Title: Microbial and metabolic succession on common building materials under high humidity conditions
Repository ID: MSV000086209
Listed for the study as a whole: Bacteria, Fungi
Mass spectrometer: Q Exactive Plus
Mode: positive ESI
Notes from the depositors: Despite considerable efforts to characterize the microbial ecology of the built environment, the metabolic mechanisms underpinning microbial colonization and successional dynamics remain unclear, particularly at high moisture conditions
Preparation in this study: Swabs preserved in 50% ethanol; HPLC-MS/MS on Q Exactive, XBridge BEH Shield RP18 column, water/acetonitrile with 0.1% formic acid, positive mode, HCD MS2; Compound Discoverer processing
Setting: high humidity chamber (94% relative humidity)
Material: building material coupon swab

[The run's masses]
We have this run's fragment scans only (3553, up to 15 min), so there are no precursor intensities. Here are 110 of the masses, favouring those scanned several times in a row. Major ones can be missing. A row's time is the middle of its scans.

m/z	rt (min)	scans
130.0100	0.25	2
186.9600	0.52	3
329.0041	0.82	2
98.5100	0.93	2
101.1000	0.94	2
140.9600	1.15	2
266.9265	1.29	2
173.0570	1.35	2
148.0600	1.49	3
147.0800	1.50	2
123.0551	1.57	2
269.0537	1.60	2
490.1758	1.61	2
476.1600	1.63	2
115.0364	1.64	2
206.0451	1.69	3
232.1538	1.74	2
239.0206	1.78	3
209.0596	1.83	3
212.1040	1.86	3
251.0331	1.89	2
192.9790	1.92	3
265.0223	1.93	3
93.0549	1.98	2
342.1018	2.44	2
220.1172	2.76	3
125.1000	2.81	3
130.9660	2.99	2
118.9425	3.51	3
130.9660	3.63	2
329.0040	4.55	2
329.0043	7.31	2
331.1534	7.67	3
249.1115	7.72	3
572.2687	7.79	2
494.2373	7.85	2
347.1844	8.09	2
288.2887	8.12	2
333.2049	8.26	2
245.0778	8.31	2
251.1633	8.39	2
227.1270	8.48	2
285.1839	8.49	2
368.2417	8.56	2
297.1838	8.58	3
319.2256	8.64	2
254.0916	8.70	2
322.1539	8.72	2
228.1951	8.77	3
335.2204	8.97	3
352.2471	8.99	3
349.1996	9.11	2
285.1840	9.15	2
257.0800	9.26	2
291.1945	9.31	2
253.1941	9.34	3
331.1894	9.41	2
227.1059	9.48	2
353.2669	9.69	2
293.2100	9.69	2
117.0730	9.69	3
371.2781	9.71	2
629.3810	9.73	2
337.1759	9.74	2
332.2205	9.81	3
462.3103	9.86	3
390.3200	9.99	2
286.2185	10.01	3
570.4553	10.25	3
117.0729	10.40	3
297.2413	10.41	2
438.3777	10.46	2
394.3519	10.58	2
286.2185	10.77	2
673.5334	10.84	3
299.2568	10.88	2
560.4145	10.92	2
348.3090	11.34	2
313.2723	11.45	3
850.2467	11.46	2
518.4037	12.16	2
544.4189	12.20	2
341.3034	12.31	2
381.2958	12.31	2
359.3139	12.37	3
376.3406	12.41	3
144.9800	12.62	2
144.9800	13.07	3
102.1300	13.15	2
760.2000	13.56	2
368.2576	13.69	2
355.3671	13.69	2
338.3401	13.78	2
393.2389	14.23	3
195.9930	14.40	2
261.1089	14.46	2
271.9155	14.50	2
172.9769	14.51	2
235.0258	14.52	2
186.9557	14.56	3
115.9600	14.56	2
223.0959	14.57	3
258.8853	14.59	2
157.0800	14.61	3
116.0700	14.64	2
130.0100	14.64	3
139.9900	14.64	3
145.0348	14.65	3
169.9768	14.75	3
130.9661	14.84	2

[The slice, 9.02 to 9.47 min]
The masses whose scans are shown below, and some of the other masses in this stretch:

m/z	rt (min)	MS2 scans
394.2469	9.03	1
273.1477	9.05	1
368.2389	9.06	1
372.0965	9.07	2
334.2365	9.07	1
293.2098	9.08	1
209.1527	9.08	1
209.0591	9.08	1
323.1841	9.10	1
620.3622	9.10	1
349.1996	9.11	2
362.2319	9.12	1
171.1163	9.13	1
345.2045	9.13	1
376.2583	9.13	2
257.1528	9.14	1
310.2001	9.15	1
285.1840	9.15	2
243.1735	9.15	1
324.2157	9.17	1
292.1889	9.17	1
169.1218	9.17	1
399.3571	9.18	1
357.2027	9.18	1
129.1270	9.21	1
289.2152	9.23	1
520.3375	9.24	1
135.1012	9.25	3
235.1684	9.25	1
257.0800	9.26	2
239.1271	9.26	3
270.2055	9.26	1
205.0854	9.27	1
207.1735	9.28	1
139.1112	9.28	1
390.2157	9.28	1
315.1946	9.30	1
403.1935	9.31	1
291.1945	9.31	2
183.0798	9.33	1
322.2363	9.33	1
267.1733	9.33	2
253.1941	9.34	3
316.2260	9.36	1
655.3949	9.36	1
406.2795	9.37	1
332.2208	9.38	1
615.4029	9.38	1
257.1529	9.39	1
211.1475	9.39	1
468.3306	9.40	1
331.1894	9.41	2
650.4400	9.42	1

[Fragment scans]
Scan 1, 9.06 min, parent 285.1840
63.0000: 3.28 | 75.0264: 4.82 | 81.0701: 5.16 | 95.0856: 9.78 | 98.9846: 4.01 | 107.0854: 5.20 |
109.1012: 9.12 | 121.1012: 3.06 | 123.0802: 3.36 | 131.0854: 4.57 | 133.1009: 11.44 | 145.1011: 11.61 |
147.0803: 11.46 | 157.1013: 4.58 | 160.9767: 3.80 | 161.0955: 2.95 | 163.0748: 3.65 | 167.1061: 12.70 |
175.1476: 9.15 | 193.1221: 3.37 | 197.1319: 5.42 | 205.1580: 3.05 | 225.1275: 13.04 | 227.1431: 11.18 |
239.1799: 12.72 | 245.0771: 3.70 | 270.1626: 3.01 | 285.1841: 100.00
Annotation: Composition C19H25O2+; not identified further. (p = 1.00).
Structure candidates for C19H26O3 [M+H-H2O]+, most likely first: formestane, CC12CCC3C(CCC4=C(O)C(=O)CCC43C)C1CCC2=O (0.17) | CC(C=CC1=C(O)CCCC1(C)C)=CC=CC(C)=CC(=O)O (0.03) | something else (0.80)
Peaks: 81.0701 C6H9+ | 95.0856 C7H11+ | 107.0854 C8H11+ | 109.1012 C8H13+ | 121.1012 C9H13+ | 123.0802 C8H11O+ | 131.0854 C10H11+ | 133.1009 C10H13+ | 145.1011 C11H13+ | 147.0803 C10H11O+ | 157.1013 C12H13+ | 161.0955 C11H13O+ | 163.0748 C10H11O2+ | 167.1061 C10H15O2+ | 175.1476 C13H19+ | 193.1221 C12H17O2+ | 197.1319 C15H17+ | 205.1580 C14H21O+ | 225.1275 C16H17O+ | 227.1431 C16H19O+ | 239.1799 C18H23+ | 285.1841 precursor

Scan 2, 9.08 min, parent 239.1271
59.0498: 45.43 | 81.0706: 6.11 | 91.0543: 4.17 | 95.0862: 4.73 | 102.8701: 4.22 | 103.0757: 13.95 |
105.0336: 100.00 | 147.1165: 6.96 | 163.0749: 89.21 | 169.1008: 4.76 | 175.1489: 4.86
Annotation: Ion C13H19O4+, likely [M+H]+ of C13H18O4; structure open. (p = 0.98).
Structure candidates for C13H18O4 [M+H]+, most likely first: 2-[2-(2-methoxyethoxy)ethoxy]-1-phenylethanone, COCCOCCOCC(=O)c1ccccc1 (0.14) | 1-(2-hydroxypropoxy)propan-2-yl benzoate, CC(O)COCC(C)OC(=O)c1ccccc1 (0.09) | something else (0.77)
Peaks: 59.0498 C3H7O+ | 81.0706 C6H9+ | 91.0543 C7H7+ | 95.0862 C7H11+ | 103.0757 C5H11O2+ | 105.0336 C7H5O+ | 147.1165 C11H15+ | 163.0749 C10H11O2+

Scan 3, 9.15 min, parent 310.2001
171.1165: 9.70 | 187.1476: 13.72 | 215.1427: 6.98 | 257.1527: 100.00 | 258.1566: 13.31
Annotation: Composition C17H28NO4+; not identified further. Another ion of the same compound would help confirm this. (p = 0.93).
Peaks: 187.1476 C14H19+ | 215.1427 C15H19O+ | 257.1527 C17H21O2+

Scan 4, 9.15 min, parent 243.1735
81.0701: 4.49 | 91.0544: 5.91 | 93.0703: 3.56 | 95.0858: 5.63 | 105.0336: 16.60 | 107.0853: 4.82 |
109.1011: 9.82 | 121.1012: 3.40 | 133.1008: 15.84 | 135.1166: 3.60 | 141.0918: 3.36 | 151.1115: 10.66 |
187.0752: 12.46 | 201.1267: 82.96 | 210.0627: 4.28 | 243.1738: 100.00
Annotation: Composition C17H23O+; not identified further. (p = 0.90).
Peaks: 81.0701 C6H9+ | 91.0544 C7H7+ | 93.0703 C7H9+ | 95.0858 C7H11+ | 105.0336 C7H5O+ | 107.0853 C8H11+ | 109.1011 C8H13+ | 121.1012 C9H13+ | 133.1008 C10H13+ | 135.1166 C10H15+ | 151.1115 C10H15O+ | 201.1267 C14H17O+ | 243.1738 precursor

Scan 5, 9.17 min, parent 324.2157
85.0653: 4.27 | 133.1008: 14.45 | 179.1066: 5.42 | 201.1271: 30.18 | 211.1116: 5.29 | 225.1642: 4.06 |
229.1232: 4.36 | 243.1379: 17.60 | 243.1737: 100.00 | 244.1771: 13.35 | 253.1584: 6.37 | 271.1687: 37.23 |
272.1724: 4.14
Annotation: Ion C18H30NO4+, likely [M+NH4]+ of C18H26O4; structure open. (p = 0.99).
Peaks: 85.0653 C5H9O+ | 133.1008 C10H13+ | 179.1066 C11H15O2+ | 211.1116 C15H15O+ | 225.1642 C17H21+ | 229.1232 C15H17O2+ | 243.1379 C16H19O2+ | 243.1737 C17H23O+ | 253.1584 C18H21O+ | 271.1687 C18H23O2+

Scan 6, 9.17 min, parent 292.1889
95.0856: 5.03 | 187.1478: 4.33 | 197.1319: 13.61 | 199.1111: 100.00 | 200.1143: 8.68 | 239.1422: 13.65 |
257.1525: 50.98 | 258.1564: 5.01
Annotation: Ion C17H26NO3+, likely [M+NH4]+ of C17H22O3; structure open. (p = 0.98).
Peaks: 95.0856 C7H11+ | 187.1478 C14H19+ | 197.1319 C15H17+ | 199.1111 C14H15O+ | 239.1422 C17H19O+ | 257.1525 C17H21O2+

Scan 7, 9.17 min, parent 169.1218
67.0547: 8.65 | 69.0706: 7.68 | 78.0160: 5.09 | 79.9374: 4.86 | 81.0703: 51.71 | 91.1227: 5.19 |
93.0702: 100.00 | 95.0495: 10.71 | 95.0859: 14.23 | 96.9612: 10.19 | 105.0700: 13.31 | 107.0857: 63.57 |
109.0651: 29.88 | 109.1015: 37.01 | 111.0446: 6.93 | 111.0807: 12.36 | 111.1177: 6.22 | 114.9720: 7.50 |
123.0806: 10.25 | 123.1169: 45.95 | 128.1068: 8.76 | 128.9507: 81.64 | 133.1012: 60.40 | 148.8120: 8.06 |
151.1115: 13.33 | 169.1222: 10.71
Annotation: Ion C10H17O2+, likely [M+H]+ of C10H16O2; structure open. (p = 0.96).
Peaks: 67.0547 C5H7+ | 69.0706 C5H9+ | 81.0703 C6H9+ | 93.0702 C7H9+ | 95.0495 C6H7O+ | 95.0859 C7H11+ | 105.0700 C8H9+ | 107.0857 C8H11+ | 109.0651 C7H9O+ | 109.1015 C8H13+ | 111.0446 C6H7O2+ | 111.0807 C7H11O+ | 111.1177 C8H15+ | 123.0806 C8H11O+ | 123.1169 C9H15+ | 133.1012 C10H13+ | 151.1115 C10H15O+ | 169.1222 precursor

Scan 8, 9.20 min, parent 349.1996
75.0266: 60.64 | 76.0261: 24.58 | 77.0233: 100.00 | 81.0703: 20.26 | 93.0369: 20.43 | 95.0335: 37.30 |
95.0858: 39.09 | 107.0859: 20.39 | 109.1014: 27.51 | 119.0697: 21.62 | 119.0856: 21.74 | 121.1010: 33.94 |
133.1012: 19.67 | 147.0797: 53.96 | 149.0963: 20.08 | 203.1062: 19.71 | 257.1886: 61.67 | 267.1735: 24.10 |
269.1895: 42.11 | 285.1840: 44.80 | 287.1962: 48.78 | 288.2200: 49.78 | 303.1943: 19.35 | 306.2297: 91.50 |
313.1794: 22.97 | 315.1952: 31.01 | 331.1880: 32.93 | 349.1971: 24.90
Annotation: Ion C20H29O5+, likely [M+H]+ of C20H28O5; structure open. (p = 0.93).
Peaks: 77.0233 C2H5O3+ | 81.0703 C6H9+ | 95.0335 C2H7O4+ | 95.0858 C7H11+ | 107.0859 C8H11+ | 109.1014 C8H13+ | 119.0697 C5H11O3+ | 119.0856 C9H11+ | 121.1010 C9H13+ | 133.1012 C10H13+ | 147.0797 C10H11O+ | 149.0963 C10H13O+ | 203.1062 C13H15O2+ | 257.1886 C18H25O+ | 267.1735 C19H23O+ | 269.1895 C19H25O+ | 285.1840 C19H25O2+ | 303.1943 C19H27O3+ | 313.1794 C20H25O3+ | 349.1971 precursor

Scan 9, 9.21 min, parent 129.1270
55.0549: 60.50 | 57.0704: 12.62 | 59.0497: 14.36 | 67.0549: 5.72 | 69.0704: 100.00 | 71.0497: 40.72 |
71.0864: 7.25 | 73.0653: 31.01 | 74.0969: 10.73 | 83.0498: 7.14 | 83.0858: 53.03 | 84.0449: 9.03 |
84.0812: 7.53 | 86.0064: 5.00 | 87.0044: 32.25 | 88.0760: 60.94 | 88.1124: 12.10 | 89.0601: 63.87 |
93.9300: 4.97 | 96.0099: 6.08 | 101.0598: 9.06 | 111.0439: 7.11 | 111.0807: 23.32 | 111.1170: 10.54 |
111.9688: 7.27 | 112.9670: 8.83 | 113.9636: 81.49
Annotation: Ion C8H17O+, likely [M+H]+ of C8H16O; structure open. (p = 0.99).
Structure candidates for C8H16O [M+H]+, most likely first: 1-Octen-3-ol, C=CC(O)CCCCC (0.45) | CC(C)=CCCC(C)O (0.05) | 3-Octen-2-ol, CCCCC=CC(C)O (0.04) | 2-Octen-4-ol, CC=CC(O)CCCC (0.03) | something else (0.43)
Peaks: 55.0549 C4H7+ | 57.0704 C4H9+ | 59.0497 C3H7O+ | 67.0549 C5H7+ | 69.0704 C5H9+ | 71.0497 C4H7O+ | 71.0864 C5H11+ | 73.0653 C4H9O+ | 83.0858 C6H11+ | 111.1170 C8H15+

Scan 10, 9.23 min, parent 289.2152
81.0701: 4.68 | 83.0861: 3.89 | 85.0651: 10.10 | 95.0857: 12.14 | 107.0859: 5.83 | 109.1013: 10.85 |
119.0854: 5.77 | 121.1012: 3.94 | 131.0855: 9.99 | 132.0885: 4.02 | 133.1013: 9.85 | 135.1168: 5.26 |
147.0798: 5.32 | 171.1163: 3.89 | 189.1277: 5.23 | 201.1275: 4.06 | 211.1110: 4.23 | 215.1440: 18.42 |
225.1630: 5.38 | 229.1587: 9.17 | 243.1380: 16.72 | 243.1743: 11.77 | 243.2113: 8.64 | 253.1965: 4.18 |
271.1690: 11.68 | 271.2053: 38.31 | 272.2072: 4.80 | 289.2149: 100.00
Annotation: Composition C19H29O2+; not identified further. (p = 1.00).
Peaks: 81.0701 C6H9+ | 83.0861 C6H11+ | 85.0651 C5H9O+ | 95.0857 C7H11+ | 107.0859 C8H11+ | 109.1013 C8H13+ | 119.0854 C9H11+ | 121.1012 C9H13+ | 131.0855 C10H11+ | 133.1013 C10H13+ | 135.1168 C10H15+ | 147.0798 C10H11O+ | 171.1163 C13H15+ | 189.1277 C13H17O+ | 201.1275 C14H17O+ | 225.1630 C17H21+ | 229.1587 C16H21O+ | 243.1743 C17H23O+ | 243.2113 C18H27+ | 271.2053 C19H27O+ | 289.2149 precursor

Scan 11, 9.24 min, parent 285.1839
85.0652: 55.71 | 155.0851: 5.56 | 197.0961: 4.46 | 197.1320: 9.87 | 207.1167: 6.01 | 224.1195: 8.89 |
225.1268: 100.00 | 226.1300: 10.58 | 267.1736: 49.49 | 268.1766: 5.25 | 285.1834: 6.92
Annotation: Composition C19H25O2+; not identified further. (p = 1.00).
Peaks: 85.0652 C5H9O+ | 155.0851 C12H11+ | 197.0961 C14H13O+ | 197.1320 C15H17+ | 207.1167 C16H15+ | 225.1268 C16H17O+ | 267.1736 C19H23O+ | 285.1834 precursor

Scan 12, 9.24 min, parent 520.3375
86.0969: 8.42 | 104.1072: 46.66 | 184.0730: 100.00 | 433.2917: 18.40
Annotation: Level 3: LPC 18:2 | C26H50NO7P | [M+H]+.
Peaks: 86.0969 C5H12N+ | 104.1072 C5H14NO+ | 184.0730 C5H15NO4P+

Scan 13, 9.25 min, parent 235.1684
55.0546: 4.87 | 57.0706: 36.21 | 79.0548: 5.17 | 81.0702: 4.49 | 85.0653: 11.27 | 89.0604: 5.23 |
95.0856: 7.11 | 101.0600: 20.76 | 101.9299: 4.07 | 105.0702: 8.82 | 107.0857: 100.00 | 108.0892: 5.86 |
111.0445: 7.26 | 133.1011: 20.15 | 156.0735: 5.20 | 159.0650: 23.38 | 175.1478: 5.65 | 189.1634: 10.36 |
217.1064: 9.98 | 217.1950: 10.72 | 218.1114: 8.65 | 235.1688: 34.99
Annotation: Composition C15H23O2+; not identified further. (p = 1.00).
Structure candidates for C15H22O2 [M+H]+, most likely first: Deca-4,6-diyn-1-yl 3-methylbutanoate, CCCC#CC#CCCCOC(=O)CC(C)C (0.08) | 8-tricyclo[5.2.1.02,6]dec-2(6)-enyl 2-methylbutanoate, CCC(C)C(=O)OC1CC2CC1C1=C2CCC1 (0.07) | something else (0.85)
Peaks: 55.0546 C4H7+ | 57.0706 C4H9+ | 79.0548 C6H7+ | 81.0702 C6H9+ | 85.0653 C5H9O+ | 95.0856 C7H11+ | 101.0600 C5H9O2+ | 105.0702 C8H9+ | 107.0857 C8H11+ | 111.0445 C6H7O2+ | 133.1011 C10H13+ | 175.1478 C13H19+ | 189.1634 C14H21+ | 235.1688 precursor

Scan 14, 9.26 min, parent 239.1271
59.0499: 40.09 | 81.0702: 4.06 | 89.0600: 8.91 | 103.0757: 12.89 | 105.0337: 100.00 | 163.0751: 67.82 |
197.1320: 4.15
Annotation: Ion C13H19O4+, likely [M+H]+ of C13H18O4; structure open. (p = 0.98).
Structure candidates for C13H18O4 [M+H]+, most likely first: 2-[2-(2-methoxyethoxy)ethoxy]-1-phenylethanone, COCCOCCOCC(=O)c1ccccc1 (0.14) | 1-(2-hydroxypropoxy)propan-2-yl benzoate, CC(O)COCC(C)OC(=O)c1ccccc1 (0.09) | something else (0.77)
Peaks: 59.0499 C3H7O+ | 81.0702 C6H9+ | 89.0600 C4H9O2+ | 103.0757 C5H11O2+ | 105.0337 C7H5O+ | 163.0751 C10H11O2+

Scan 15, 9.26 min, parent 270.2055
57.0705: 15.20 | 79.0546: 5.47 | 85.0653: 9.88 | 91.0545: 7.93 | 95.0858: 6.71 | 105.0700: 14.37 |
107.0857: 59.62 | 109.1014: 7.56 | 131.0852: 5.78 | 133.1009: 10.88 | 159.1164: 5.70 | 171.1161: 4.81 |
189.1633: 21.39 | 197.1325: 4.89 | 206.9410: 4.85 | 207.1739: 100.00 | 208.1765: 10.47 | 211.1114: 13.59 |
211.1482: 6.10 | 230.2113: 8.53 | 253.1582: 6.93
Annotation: Ion C15H28NO3+, likely [M+NH4]+ of C15H24O3; structure open. (p = 0.97).
Peaks: 57.0705 C4H9+ | 79.0546 C6H7+ | 85.0653 C5H9O+ | 91.0545 C7H7+ | 95.0858 C7H11+ | 105.0700 C8H9+ | 107.0857 C8H11+ | 109.1014 C8H13+ | 131.0852 C10H11+ | 133.1009 C10H13+ | 159.1164 C12H15+ | 171.1161 C13H15+ | 189.1633 C14H21+ | 207.1739 C14H23O+

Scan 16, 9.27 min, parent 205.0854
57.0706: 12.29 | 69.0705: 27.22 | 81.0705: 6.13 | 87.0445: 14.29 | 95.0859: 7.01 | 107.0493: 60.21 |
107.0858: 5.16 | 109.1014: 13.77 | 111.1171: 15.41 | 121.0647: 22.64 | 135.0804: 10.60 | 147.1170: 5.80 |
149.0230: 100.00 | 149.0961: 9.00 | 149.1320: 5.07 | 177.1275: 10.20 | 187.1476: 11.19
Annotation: Composition C12H13O3+; not identified further. (p = 1.00).
Peaks: 57.0706 C4H9+ | 69.0705 C5H9+ | 81.0705 C6H9+ | 87.0445 C4H7O2+ | 107.0493 C7H7O+ | 107.0858 C8H11+ | 121.0647 C8H9O+ | 135.0804 C9H11O+ | 149.0230 C8H5O3+ | 149.0961 C10H13O+

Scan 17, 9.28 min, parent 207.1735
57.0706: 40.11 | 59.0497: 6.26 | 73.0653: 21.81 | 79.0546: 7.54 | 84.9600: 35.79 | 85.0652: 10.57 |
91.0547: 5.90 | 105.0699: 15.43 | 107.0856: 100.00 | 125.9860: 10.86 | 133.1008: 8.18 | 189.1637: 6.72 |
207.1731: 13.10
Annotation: Composition C14H23O+; not identified further. (p = 1.00).
Peaks: 57.0706 C4H9+ | 59.0497 C3H7O+ | 73.0653 C4H9O+ | 79.0546 C6H7+ | 85.0652 C5H9O+ | 91.0547 C7H7+ | 105.0699 C8H9+ | 107.0856 C8H11+ | 133.1008 C10H13+ | 189.1637 C14H21+ | 207.1731 precursor

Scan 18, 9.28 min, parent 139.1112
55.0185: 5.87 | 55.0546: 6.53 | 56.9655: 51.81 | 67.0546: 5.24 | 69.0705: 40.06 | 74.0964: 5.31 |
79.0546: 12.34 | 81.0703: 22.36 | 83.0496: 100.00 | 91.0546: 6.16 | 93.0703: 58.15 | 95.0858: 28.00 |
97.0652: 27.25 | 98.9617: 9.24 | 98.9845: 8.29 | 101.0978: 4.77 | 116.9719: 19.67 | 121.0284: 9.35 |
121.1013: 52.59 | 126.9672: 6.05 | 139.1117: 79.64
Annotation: Composition C9H15O+; not identified further. (p = 1.00).
Peaks: 55.0185 C3H3O+ | 55.0546 C4H7+ | 67.0546 C5H7+ | 69.0705 C5H9+ | 79.0546 C6H7+ | 81.0703 C6H9+ | 83.0496 C5H7O+ | 91.0546 C7H7+ | 93.0703 C7H9+ | 95.0858 C7H11+ | 97.0652 C6H9O+ | 121.1013 C9H13+ | 139.1117 precursor

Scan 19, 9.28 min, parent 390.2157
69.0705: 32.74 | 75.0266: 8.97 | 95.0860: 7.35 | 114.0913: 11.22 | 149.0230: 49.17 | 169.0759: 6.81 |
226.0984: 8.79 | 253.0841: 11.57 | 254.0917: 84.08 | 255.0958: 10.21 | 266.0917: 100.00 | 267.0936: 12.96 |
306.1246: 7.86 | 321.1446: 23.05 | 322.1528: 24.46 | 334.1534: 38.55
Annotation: Ion C24H28N3O2+, likely [M+H]+ of C24H27N3O2; structure open. (p = 0.97). Likely class: Indoles and derivatives.
Structure candidates for C24H27N3O2 [M+H]+, most likely first: C=CC(C)(C)c1[nH]c2ccc(CC=C(C)C)cc2c1C=c1nc(O)c(=C)[nH]c1=O (0.08) | C=CC(C)(C)c1[nH]c2c(CC=C(C)C)cccc2c1C=c1nc(O)c(=C)[nH]c1=O (0.06) | C=CC(C)(C)c1[nH]c2cc(CC=C(C)C)ccc2c1C=c1nc(O)c(=C)nc1O (0.06) | something else (0.80)
Peaks: 69.0705 C5H9+ | 95.0860 C7H11+ | 114.0913 C6H12NO+ | 169.0759 C11H9N2+ | 253.0841 C14H11N3O2+• | 254.0917 C14H12N3O2+ | 266.0917 C15H12N3O2+ | 306.1246 C18H16N3O2+ | 334.1534 C20H20N3O2+

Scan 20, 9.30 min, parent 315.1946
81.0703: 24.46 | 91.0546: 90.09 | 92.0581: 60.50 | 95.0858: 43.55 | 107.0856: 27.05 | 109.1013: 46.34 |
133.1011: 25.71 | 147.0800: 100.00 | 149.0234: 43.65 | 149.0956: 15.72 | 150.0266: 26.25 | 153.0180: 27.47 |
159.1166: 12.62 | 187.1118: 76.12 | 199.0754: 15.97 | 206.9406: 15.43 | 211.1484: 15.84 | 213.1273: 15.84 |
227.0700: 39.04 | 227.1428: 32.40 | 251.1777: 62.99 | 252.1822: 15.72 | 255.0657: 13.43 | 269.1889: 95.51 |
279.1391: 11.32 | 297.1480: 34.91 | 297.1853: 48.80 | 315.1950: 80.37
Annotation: Composition C20H27O3+; not identified further. (p = 1.00).
Peaks: 81.0703 C6H9+ | 91.0546 C7H7+ | 95.0858 C7H11+ | 107.0856 C8H11+ | 109.1013 C8H13+ | 133.1011 C10H13+ | 147.0800 C10H11O+ | 149.0234 C8H5O3+ | 149.0956 C10H13O+ | 159.1166 C12H15+ | 187.1118 C13H15O+ | 199.0754 C13H11O2+ | 211.1484 C16H19+ | 213.1273 C15H17O+ | 227.1428 C16H19O+ | 269.1889 C19H25O+ | 297.1853 C20H25O2+ | 315.1950 precursor

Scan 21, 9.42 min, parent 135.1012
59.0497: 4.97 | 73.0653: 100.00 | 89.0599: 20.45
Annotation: Composition C6H15O3+; not identified further. (p = 1.00). Likely class: Organooxygen compounds.
Peaks: 59.0497 C3H7O+ | 73.0653 C4H9O+ | 89.0599 C4H9O2+

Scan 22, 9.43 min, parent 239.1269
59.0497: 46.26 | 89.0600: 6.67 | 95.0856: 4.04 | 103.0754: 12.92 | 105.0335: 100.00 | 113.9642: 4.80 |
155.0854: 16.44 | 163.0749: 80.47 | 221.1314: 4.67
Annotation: Ion C13H19O4+, likely [M+H]+ of C13H18O4; structure open. (p = 0.98).
Structure candidates for C13H18O4 [M+H]+, most likely first: 2-[2-(2-methoxyethoxy)ethoxy]-1-phenylethanone, COCCOCCOCC(=O)c1ccccc1 (0.14) | 1-(2-hydroxypropoxy)propan-2-yl benzoate, CC(O)COCC(C)OC(=O)c1ccccc1 (0.09) | something else (0.77)
Peaks: 59.0497 C3H7O+ | 89.0600 C4H9O2+ | 95.0856 C7H11+ | 103.0754 C5H11O2+ | 105.0335 C7H5O+ | 155.0854 C12H11+ | 163.0749 C10H11O2+

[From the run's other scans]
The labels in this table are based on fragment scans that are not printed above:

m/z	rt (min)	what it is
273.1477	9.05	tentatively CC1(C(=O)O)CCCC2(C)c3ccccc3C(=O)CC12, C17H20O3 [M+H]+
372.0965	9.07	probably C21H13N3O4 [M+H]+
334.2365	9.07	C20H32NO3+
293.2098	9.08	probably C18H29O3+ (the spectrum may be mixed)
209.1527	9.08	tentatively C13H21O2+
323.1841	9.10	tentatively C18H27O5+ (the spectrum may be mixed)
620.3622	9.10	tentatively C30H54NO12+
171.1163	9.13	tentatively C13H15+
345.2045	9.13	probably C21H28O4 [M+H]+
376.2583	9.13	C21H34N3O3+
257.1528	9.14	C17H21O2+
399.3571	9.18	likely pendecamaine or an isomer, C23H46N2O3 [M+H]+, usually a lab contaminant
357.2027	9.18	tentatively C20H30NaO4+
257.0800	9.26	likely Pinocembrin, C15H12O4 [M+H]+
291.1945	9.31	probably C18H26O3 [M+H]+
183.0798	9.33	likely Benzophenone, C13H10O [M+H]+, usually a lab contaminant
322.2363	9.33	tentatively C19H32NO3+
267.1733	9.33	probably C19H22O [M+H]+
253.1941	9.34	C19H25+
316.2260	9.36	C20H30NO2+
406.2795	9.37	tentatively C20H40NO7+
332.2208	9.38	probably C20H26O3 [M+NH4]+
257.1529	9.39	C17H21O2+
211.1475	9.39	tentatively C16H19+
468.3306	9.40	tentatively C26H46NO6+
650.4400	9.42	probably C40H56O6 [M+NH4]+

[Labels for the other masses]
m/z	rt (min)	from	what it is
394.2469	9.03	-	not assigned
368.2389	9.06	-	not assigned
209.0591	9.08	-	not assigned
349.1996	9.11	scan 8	probably C20H28O5 [M+H]+
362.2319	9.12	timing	probably [M+NH4]+ of the molecule that gives 345.2045 (C21H28O4)
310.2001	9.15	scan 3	probably C17H28NO4+
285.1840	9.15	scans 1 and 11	C19H25O2+
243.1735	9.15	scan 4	C17H23O+
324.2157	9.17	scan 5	probably C18H26O4 [M+NH4]+
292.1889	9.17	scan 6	probably C17H22O3 [M+NH4]+
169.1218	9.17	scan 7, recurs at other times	probably C10H16O2 [M+H]+ (perhaps background, or a peak's tail)
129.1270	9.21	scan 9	probably C8H16O [M+H]+
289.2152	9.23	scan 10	C19H29O2+
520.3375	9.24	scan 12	LPC 18:2, C26H50NO7P [M+H]+
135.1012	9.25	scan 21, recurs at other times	C6H15O3+ (perhaps background, or a peak's tail)
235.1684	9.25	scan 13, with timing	probably [M+H-H2O]+ of the molecule that gives 270.2055 (C15H24O3)
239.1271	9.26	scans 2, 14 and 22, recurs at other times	probably C13H18O4 [M+H]+ (perhaps background, or a peak's tail)
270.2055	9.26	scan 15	probably C15H24O3 [M+NH4]+
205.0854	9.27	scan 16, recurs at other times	C12H13O3+ (perhaps background, or a peak's tail)
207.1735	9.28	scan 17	C14H23O+
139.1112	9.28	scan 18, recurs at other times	C9H15O+ (perhaps background, or a peak's tail)
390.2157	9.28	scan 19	probably C24H27N3O2 [M+H]+
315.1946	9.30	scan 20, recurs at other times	C20H27O3+ (perhaps background, or a peak's tail)
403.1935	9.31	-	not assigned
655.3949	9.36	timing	probably [M+Na]+ of the molecule that gives 650.4400 (C40H56O6)
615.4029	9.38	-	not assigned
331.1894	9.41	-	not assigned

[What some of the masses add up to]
- At 9.13 min, 2 masses probably come from one molecule, C21H28O4: 345.2045 [M+H]+ and 362.2319 [M+NH4]+.
- At 9.26 min, 2 masses probably come from one molecule, C15H24O3: 270.2055 [M+NH4]+ and 235.1684 [M+H-H2O]+.
- At 9.42 min, 2 masses probably come from one molecule, C40H56O6: 650.4400 [M+NH4]+ and 655.3949 [M+Na]+.